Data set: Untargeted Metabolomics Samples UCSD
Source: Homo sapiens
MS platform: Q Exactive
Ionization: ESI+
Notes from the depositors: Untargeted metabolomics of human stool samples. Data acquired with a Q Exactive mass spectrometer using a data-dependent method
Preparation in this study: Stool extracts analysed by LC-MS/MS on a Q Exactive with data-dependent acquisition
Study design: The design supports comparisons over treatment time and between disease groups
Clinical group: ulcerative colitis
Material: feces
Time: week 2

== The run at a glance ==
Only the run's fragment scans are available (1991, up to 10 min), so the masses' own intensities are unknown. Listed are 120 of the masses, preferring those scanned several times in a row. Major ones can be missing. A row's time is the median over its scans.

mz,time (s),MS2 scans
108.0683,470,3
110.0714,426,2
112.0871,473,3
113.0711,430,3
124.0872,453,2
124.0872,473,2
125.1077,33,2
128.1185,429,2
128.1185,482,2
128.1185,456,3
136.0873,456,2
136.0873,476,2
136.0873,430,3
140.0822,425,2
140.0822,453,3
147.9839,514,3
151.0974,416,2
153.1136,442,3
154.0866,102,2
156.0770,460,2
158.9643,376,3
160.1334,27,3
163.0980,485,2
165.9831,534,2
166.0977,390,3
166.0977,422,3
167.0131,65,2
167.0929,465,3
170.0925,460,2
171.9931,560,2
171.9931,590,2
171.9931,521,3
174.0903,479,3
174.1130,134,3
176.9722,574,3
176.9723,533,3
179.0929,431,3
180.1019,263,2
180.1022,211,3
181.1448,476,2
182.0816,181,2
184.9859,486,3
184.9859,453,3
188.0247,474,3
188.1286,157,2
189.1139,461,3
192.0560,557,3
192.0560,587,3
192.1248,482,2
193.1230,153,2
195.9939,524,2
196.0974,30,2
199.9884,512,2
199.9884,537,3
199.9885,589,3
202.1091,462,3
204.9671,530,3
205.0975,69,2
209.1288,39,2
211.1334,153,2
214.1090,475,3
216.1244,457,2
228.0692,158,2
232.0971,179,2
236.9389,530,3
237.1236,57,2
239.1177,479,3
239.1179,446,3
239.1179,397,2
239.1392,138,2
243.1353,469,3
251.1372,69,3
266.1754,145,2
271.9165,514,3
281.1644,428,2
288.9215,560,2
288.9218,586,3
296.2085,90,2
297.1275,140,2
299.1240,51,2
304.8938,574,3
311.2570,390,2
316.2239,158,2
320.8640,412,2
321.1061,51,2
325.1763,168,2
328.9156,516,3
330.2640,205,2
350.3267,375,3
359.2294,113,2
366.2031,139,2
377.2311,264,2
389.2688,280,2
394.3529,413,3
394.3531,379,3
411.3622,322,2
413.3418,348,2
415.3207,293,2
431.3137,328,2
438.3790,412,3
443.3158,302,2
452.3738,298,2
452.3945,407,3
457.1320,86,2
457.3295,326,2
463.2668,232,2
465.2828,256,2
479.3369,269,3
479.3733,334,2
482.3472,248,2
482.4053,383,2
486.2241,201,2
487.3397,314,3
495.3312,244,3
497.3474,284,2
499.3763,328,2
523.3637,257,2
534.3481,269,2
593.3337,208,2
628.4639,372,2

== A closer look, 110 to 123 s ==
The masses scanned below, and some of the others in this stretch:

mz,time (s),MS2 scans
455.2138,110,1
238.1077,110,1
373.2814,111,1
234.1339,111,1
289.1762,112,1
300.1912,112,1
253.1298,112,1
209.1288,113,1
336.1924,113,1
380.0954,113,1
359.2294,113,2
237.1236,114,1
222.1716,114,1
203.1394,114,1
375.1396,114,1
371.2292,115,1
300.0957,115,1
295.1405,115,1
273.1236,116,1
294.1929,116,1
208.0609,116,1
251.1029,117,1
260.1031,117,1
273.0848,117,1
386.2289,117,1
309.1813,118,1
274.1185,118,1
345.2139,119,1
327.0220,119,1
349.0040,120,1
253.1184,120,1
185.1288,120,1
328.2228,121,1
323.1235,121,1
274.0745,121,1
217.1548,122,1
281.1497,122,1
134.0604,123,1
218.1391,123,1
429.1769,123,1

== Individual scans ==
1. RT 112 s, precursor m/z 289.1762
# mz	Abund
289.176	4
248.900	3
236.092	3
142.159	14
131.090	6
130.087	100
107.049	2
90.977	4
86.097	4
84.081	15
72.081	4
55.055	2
Likely formula C13H24N2O5 ([M+H]+, ion C13H25N2O5+). (p = 0.96). Class: Carboxylic acids and derivatives.
Peak formulas, by exact mass: 84.081 C5H10N+; 86.097 C5H12N+; 130.087 C6H12NO2+; 142.159 C9H20N+; 289.176 precursor

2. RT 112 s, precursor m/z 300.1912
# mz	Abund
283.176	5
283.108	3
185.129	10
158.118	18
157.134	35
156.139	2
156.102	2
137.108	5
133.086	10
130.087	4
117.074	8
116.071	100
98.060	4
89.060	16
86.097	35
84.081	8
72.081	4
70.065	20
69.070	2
Likely formula C14H25N3O4 ([M+H]+, ion C14H26N3O4+). (p = 0.95). Class: Carboxylic acids and derivatives.
Peak formulas, by exact mass: 70.065 C4H8N+; 72.081 C4H10N+; 84.081 C5H10N+; 86.097 C5H12N+; 116.071 C5H10NO2+; 137.108 C8H13N2+; 157.134 C8H17N2O+; 158.118 C8H16NO2+; 185.129 C9H17N2O2+
Possible structures for C14H25N3O4 [M+H]+ (probability): Ala-Ile-Pro, CCC(C)C(NC(=O)C(C)N)C(=O)N1CCCC1C(=O)O, p=50%; Ala-Leu-Pro, CC(C)CC(NC(=O)C(C)N)C(=O)N1CCCC1C(=O)O, p=4%; Leu-Ala-Pro, CC(C)CC(N)C(=O)NC(C)C(=O)N1CCCC1C(=O)O, p=3%; not listed, p=43%

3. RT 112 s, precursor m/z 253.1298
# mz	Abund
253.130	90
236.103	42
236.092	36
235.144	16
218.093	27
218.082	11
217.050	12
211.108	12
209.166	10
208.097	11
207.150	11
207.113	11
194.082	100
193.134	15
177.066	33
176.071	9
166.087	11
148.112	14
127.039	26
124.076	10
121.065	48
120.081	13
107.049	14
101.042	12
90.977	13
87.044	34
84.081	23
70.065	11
Ion formula probably C11H17N4O3+. (p = 0.84).
Peak formulas, by exact mass: 70.065 C4H8N+; 84.081 C5H10N+; 87.044 C4H7O2+; 107.049 C7H7O+; 120.081 C8H10N+; 121.065 C8H9O+; 124.076 C7H10NO+; 127.039 C6H7O3+; 148.112 C10H14N+; 166.087 C9H12NO2+ (C2H5N3O lost); 176.071 C10H10NO2+ (CH7N3O lost); 177.066 C9H9N2O2+ (C2H8N2O lost); 194.082 C10H12NO3+ (CH5N3 lost); 211.108 C10H15N2O3+ (CH2N2 lost); 218.093 C11H12N3O2+ (H2O + NH3 lost); 236.103 C11H14N3O3+ (NH3 lost); 253.130 precursor

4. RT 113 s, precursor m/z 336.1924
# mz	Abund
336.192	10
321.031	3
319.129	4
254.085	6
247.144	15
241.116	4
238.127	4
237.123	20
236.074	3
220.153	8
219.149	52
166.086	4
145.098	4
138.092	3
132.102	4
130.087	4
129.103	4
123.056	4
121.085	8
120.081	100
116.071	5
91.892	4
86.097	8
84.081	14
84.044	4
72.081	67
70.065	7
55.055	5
Likely formula C17H25N3O4 ([M+H]+, ion C17H26N3O4+). (p = 0.97).
Peak formulas, by exact mass: 55.055 C4H7+; 70.065 C4H8N+; 72.081 C4H10N+; 84.081 C5H10N+; 86.097 C5H12N+; 116.071 C5H10NO2+; 120.081 C8H10N+; 123.056 C6H7N2O+; 130.087 C6H12NO2+; 132.102 C6H14NO2+; 145.098 C6H13N2O2+; 219.149 C13H19N2O+; 237.123 C12H17N2O3+ (C5H9NO lost); 247.144 C14H19N2O2+ (C3H7NO2 lost); 336.192 precursor
Possible structures for C17H25N3O4 [M+H]+ (probability): Phe-Val-Ala, CC(NC(=O)C(NC(=O)C(N)Cc1ccccc1)C(C)C)C(=O)O, p=45%; Phe-Ala-Val, CC(NC(=O)C(N)Cc1ccccc1)C(=O)NC(C(=O)O)C(C)C, p=8%; not listed, p=47%

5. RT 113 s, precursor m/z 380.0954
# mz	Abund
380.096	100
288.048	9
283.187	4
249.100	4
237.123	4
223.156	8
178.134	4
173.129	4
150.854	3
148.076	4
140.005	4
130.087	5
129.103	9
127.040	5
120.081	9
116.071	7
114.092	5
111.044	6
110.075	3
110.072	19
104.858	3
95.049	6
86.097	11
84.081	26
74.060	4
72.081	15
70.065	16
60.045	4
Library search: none. Formula: undetermined. Small ions: 173.129 C8H17N2O2+, 130.087 C6H12NO2+, 129.103 C6H13N2O+, 127.040 C6H7O3+, 120.081 C8H10N+, 116.071 C5H10NO2+, 114.092 C6H12NO+, 111.044 C6H7O2+, 110.072 C5H8N3+, 95.049 C6H7O+, 86.097 C5H12N+, 84.081 C5H10N+, 74.060 C3H8NO+, 72.081 C4H10N+, 70.065 C4H8N+, 60.045 C2H6NO+. Possible markers: 120.081 (phenylalanine immonium), 110.072 (histidine immonium), 86.097 (leucine or isoleucine immonium).

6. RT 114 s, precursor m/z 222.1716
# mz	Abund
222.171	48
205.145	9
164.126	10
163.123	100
Likely formula C11H19N5 ([M+H]+, ion C11H20N5+). (p = 0.98). Class: Diazines.
Peak formulas, by exact mass: 163.123 C10H15N2+ (CH5N3 lost); 205.145 C11H17N4+ (NH3 lost); 222.171 precursor

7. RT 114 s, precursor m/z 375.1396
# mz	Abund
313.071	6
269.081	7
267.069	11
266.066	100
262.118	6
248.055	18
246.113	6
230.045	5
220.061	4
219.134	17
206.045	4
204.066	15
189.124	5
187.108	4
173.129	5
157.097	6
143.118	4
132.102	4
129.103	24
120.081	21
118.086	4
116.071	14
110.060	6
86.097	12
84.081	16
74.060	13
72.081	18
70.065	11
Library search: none. Ranked ion formulas (unconfirmed): C15H23N2O9+ 0.71. Top candidate: [M+H]+ of C15H22N2O9. Under C15H23N2O9+: fragments: 266.066 C12H12NO6+, 248.055 C12H10NO5+, 246.113 C14H16NO3+, 230.045 C12H8NO4+, 219.134 C9H19N2O4+, 206.045 C10H8NO4+, 204.066 C11H10NO3+, 189.124 C8H17N2O3+, 173.129 C8H17N2O2+, 157.097 C7H13N2O2+, 129.103 C6H13N2O+, 120.081 C8H10N+, 116.071 C5H10NO2+, 110.060 C6H8NO+, 86.097 C5H12N+, 84.081 C5H10N+, 74.060 C3H8NO+, 72.081 C4H10N+, 70.065 C4H8N+.

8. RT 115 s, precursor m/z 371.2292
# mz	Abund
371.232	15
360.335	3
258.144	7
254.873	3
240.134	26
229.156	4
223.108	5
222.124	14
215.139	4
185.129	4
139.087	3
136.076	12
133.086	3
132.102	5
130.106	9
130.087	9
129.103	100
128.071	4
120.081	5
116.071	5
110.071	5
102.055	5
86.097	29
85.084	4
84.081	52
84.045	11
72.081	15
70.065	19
Composition C17H31N4O5+; not identified further. (p = 1.00).
Peak formulas, by exact mass: 70.065 C4H8N+; 72.081 C4H10N+; 84.045 C4H6NO+; 84.081 C5H10N+; 86.097 C5H12N+; 102.055 C4H8NO2+; 110.071 C5H8N3+; 116.071 C5H10NO2+; 120.081 C8H10N+; 128.071 C6H10NO2+; 129.103 C6H13N2O+; 130.087 C6H12NO2+; 132.102 C6H14NO2+; 136.076 C8H10NO+; 215.139 C10H19N2O3+; 222.124 C11H16N3O2+; 223.108 C11H15N2O3+; 229.156 C11H21N2O3+; 240.134 C11H18N3O3+; 258.144 C11H20N3O4+; 371.232 precursor
Possible structures (probability): Glu-Lys-Leu, CC(C)CC(NC(=O)C(CCCCN)NC(=O)C(N)CCC(=O)O)C(=O)O as [M+H-H2O]+, p=6%; CC(C)CC(NC(=O)C(CCCCN)NC(=O)C1CCC(=O)N1)C(=O)O as [M+H]+ (in silico), p=4%; Glu-Lys-Ile, CCC(C)C(NC(=O)C(CCCCN)NC(=O)C(N)CCC(=O)O)C(=O)O as [M+H-H2O]+, p=4%; not listed, p=86%

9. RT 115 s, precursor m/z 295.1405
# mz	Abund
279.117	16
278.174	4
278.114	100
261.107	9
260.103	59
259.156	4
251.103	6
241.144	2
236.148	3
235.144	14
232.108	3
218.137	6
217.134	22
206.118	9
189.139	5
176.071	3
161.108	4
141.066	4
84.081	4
Likely formula C13H15N3O4 ([M+NH4]+, ion C13H19N4O4+). (p = 0.78).
Peak formulas, by exact mass: 84.081 C5H10N+; 189.139 C12H17N2+; 206.118 C12H16NO2+ (CH3N3O2 lost); 251.103 C12H15N2O4+ (CH4N2 lost); 260.103 C13H14N3O3+ (H2O + NH3 lost); 278.114 C13H16N3O4+ (NH3 lost)

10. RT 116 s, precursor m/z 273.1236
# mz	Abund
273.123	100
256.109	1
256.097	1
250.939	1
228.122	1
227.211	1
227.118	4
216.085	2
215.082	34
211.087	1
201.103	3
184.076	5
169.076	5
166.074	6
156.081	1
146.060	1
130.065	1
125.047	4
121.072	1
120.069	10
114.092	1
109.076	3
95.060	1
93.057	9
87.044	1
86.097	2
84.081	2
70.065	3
Composition C15H17N2O3+; not identified further. (p = 0.97).
Peak formulas, by exact mass: 70.065 C4H8N+; 84.081 C5H10N+; 86.097 C5H12N+; 93.057 C6H7N+•; 109.076 C6H9N2+; 120.069 C7H8N2+•; 125.047 C6H7NO2+•; 166.074 C8H10N2O2+•; 169.076 C11H9N2+; 184.076 C12H10NO+ (C3H7NO2 lost); 201.103 C12H13N2O+ (C3H4O2 lost); 215.082 C12H11N2O2+ (C3H6O lost); 227.118 C14H15N2O+ (CH2O2 lost); 273.123 precursor
Possible structures for C15H16N2O3 [M+H]+ (probability): O=C(O)C(Cc1ccc(O)cc1)NCc1cccnc1, p=21%; not listed, p=79%

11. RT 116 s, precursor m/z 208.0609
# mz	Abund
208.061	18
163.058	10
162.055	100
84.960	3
Composition C10H10NO4+; not identified further. (p = 0.99).
Peak formulas, by exact mass: 162.055 C9H8NO2+ (CH2O2 lost); 208.061 precursor

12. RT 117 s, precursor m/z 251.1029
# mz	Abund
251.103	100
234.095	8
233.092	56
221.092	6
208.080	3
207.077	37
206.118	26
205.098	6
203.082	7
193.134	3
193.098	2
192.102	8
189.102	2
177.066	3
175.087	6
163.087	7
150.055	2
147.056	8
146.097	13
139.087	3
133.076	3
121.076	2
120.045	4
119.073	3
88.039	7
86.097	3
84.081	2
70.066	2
Composition C12H15N2O4+; not identified further. (p = 0.99).
Peak formulas, by exact mass: 84.081 C5H10N+; 88.039 C3H6NO2+; 120.045 C7H6NO+; 133.076 C8H9N2+; 139.087 C7H11N2O+; 146.097 C10H12N+; 147.056 C8H7N2O+; 150.055 C8H8NO2+; 163.087 C9H11N2O+ (C3H4O3 lost); 175.087 C10H11N2O+ (C2H4O3 lost); 177.066 C9H9N2O2+ (C3H6O2 lost); 189.102 C11H13N2O+ (CH2O3 lost); 192.102 C11H14NO2+ (CHNO2 lost); 203.082 C11H11N2O2+ (CH4O2 lost); 205.098 C11H13N2O2+ (CH2O2 lost); 207.077 C10H11N2O3+ (C2H4O lost); 221.092 C11H13N2O3+ (CH2O lost); 233.092 C12H13N2O3+ (H2O lost); 251.103 precursor

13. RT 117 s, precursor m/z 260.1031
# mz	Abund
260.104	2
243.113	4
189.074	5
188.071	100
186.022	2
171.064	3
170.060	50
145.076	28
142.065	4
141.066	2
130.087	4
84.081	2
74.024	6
Composition C13H14N3O3+; not identified further. (p = 0.94). Class: Carboxylic acids and derivatives.
Peak formulas, by exact mass: 74.024 C2H4NO2+; 142.065 C10H8N+; 145.076 C9H9N2+; 170.060 C11H8NO+ (C2H6N2O2 lost); 188.071 C11H10NO2+ (C2H4N2O lost); 260.104 precursor

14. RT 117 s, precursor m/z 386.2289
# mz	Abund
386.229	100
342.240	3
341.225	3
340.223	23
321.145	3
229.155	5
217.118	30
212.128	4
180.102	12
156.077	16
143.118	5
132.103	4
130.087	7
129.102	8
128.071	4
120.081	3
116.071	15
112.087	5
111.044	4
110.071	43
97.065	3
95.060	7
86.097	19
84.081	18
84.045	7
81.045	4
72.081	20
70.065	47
Likely formula C18H31N3O6 ([M+H]+, ion C18H32N3O6+). (p = 0.82).
Peak formulas, by exact mass: 70.065 C4H8N+; 72.081 C4H10N+; 81.045 C4H5N2+; 84.045 C4H6NO+; 84.081 C5H10N+; 86.097 C5H12N+; 95.060 C5H7N2+; 97.065 C6H9O+; 110.071 C5H8N3+; 111.044 C6H7O2+; 112.087 C5H10N3+; 116.071 C5H10NO2+; 120.081 C8H10N+; 128.071 C6H10NO2+; 129.102 C6H13N2O+; 130.087 C6H12NO2+; 132.103 C6H14NO2+; 143.118 C7H15N2O+; 156.077 C6H10N3O2+; 180.102 C10H14NO2+; 212.128 C11H18NO3+; 217.118 C9H17N2O4+; 229.155 C11H21N2O3+; 340.223 C17H30N3O4+ (CH2O2 lost); 342.240 C17H32N3O4+ (CO2 lost); 386.229 precursor

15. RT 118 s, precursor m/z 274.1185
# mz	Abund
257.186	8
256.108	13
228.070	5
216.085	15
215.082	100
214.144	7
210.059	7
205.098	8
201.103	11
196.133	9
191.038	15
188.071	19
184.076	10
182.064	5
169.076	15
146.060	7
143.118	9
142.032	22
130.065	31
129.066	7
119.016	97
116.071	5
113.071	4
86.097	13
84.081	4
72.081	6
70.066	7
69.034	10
Likely formula C14H15N3O3 ([M+H]+, ion C14H16N3O3+). (p = 0.82).
Peak formulas, by exact mass: 69.034 C4H5O+; 70.066 C4H8N+; 72.081 C4H10N+; 84.081 C5H10N+; 116.071 C5H10NO2+; 129.066 C5H9N2O2+; 130.065 C9H8N+; 146.060 C9H8NO+; 169.076 C11H9N2+; 184.076 C12H10NO+ (C2H6N2O2 lost); 188.071 C11H10NO2+ (C3H6N2O lost); 201.103 C12H13N2O+ (C2H3NO2 lost); 205.098 C11H13N2O2+ (C3H3NO lost); 215.082 C12H11N2O2+ (C2H5NO lost); 256.108 C14H14N3O2+ (H2O lost)

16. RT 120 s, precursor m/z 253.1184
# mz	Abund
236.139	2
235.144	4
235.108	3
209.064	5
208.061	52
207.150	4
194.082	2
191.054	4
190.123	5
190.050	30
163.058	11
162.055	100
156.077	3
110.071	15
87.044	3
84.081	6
Likely formula C12H13NO4 ([M+NH4]+, ion C12H17N2O4+). (p = 0.84).
Peak formulas, by exact mass: 84.081 C5H10N+; 162.055 C9H8NO2+ (C3H9NO2 lost); 190.050 C10H8NO3+; 208.061 C10H10NO4+ (C2H7N lost)

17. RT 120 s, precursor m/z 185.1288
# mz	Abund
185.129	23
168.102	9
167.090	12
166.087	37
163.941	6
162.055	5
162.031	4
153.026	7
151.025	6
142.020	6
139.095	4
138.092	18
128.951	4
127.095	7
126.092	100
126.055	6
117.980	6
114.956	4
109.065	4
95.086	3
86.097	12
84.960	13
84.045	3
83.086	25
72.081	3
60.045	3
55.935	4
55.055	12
Composition C9H17N2O2+; not identified further. (p = 0.94).
Peak formulas, by exact mass: 55.055 C4H7+; 83.086 C6H11+; 86.097 C5H12N+ (C4H5NO2 lost); 109.065 C7H9O+ (C2H8N2O lost); 126.055 C6H8NO2+ (C3H9N lost); 126.092 C7H12NO+ (C2H5NO lost); 138.092 C8H12NO+ (CH5NO lost); 168.102 C9H14NO2+ (NH3 lost); 185.129 precursor

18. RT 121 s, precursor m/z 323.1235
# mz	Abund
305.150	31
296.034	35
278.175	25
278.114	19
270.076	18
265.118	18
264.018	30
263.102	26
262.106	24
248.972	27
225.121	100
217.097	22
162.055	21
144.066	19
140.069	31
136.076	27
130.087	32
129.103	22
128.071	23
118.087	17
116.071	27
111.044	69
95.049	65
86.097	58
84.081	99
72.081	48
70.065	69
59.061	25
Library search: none. Formula: undetermined. Precursor loses C2H4O2 to 263.102. Small ions: 144.066 C6H10NO3+, 136.076 C8H10NO+, 130.087 C6H12NO2+, 129.103 C6H13N2O+, 128.071 C6H10NO2+, 118.087 C5H12NO2+, 116.071 C5H10NO2+, 111.044 C6H7O2+, 95.049 C6H7O+, 86.097 C5H12N+, 84.081 C5H10N+, 72.081 C4H10N+, 70.065 C4H8N+, 59.061 C2H7N2+. Possible markers: 136.076 (tyrosine immonium), 86.097 (leucine or isoleucine immonium), 84.081 (lysine or pipecolate immonium).

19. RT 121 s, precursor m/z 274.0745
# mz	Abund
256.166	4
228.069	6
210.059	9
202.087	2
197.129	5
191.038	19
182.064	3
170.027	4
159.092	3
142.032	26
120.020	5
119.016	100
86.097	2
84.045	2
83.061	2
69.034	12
Ion formula probably C11H16NO5S+. (p = 0.83). Class: Carboxylic acids and derivatives.
Peak formulas, by exact mass: 69.034 C4H5O+; 119.016 C4H7O2S+; 142.032 C6H8NOS+; 191.038 C7H11O4S+ (C4H5NO lost); 210.059 C10H12NO2S+ (CH2O2 + H2O lost); 228.069 C10H14NO3S+ (CH2O2 lost)

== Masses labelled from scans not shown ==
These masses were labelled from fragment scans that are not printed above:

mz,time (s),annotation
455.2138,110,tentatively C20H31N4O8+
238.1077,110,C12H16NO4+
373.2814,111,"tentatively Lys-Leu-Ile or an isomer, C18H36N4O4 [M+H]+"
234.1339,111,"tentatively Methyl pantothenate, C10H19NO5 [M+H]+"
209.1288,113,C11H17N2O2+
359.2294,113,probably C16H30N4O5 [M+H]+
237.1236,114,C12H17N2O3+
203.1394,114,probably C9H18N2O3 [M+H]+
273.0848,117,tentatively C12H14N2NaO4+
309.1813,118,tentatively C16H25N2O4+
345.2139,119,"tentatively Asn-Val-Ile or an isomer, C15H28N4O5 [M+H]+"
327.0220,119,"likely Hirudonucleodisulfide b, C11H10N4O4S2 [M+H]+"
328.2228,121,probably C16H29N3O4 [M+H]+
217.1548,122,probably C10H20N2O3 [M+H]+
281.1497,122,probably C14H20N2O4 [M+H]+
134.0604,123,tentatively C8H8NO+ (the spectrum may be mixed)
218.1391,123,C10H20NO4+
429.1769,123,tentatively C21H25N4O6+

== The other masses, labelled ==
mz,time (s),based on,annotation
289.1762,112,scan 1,probably C13H24N2O5 [M+H]+
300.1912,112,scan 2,probably C14H25N3O4 [M+H]+
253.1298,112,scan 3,tentatively C11H17N4O3+
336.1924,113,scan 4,probably C17H25N3O4 [M+H]+
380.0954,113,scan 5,no label
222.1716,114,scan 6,probably C11H19N5 [M+H]+
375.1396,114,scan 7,no label
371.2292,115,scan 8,C17H31N4O5+
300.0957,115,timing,probably [M+Na]+ of the molecule that gives 295.1405 (C13H15N3O4)
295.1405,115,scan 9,probably C13H15N3O4 [M+NH4]+
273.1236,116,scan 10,C15H17N2O3+
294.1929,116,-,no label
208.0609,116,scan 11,C10H10NO4+
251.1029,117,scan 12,C12H15N2O4+
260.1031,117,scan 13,C13H14N3O3+
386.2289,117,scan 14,probably C18H31N3O6 [M+H]+
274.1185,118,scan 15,probably C14H15N3O3 [M+H]+
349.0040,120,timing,probably [M+Na]+ of the molecule that gives 327.0220 (likely Hirudonucleodisulfide b)
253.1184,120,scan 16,probably C12H13NO4 [M+NH4]+
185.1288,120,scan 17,C9H17N2O2+
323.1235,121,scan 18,no label
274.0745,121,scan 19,tentatively C11H16NO5S+

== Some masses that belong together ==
- At 115 s, 2 masses probably come from one molecule, C13H15N3O4: 295.1405 [M+NH4]+ and 300.0957 [M+Na]+.
- At 119 s, 2 masses probably come from one molecule, likely Hirudonucleodisulfide b (C11H10N4O4S2): 327.0220 [M+H]+ and 349.0040 [M+Na]+.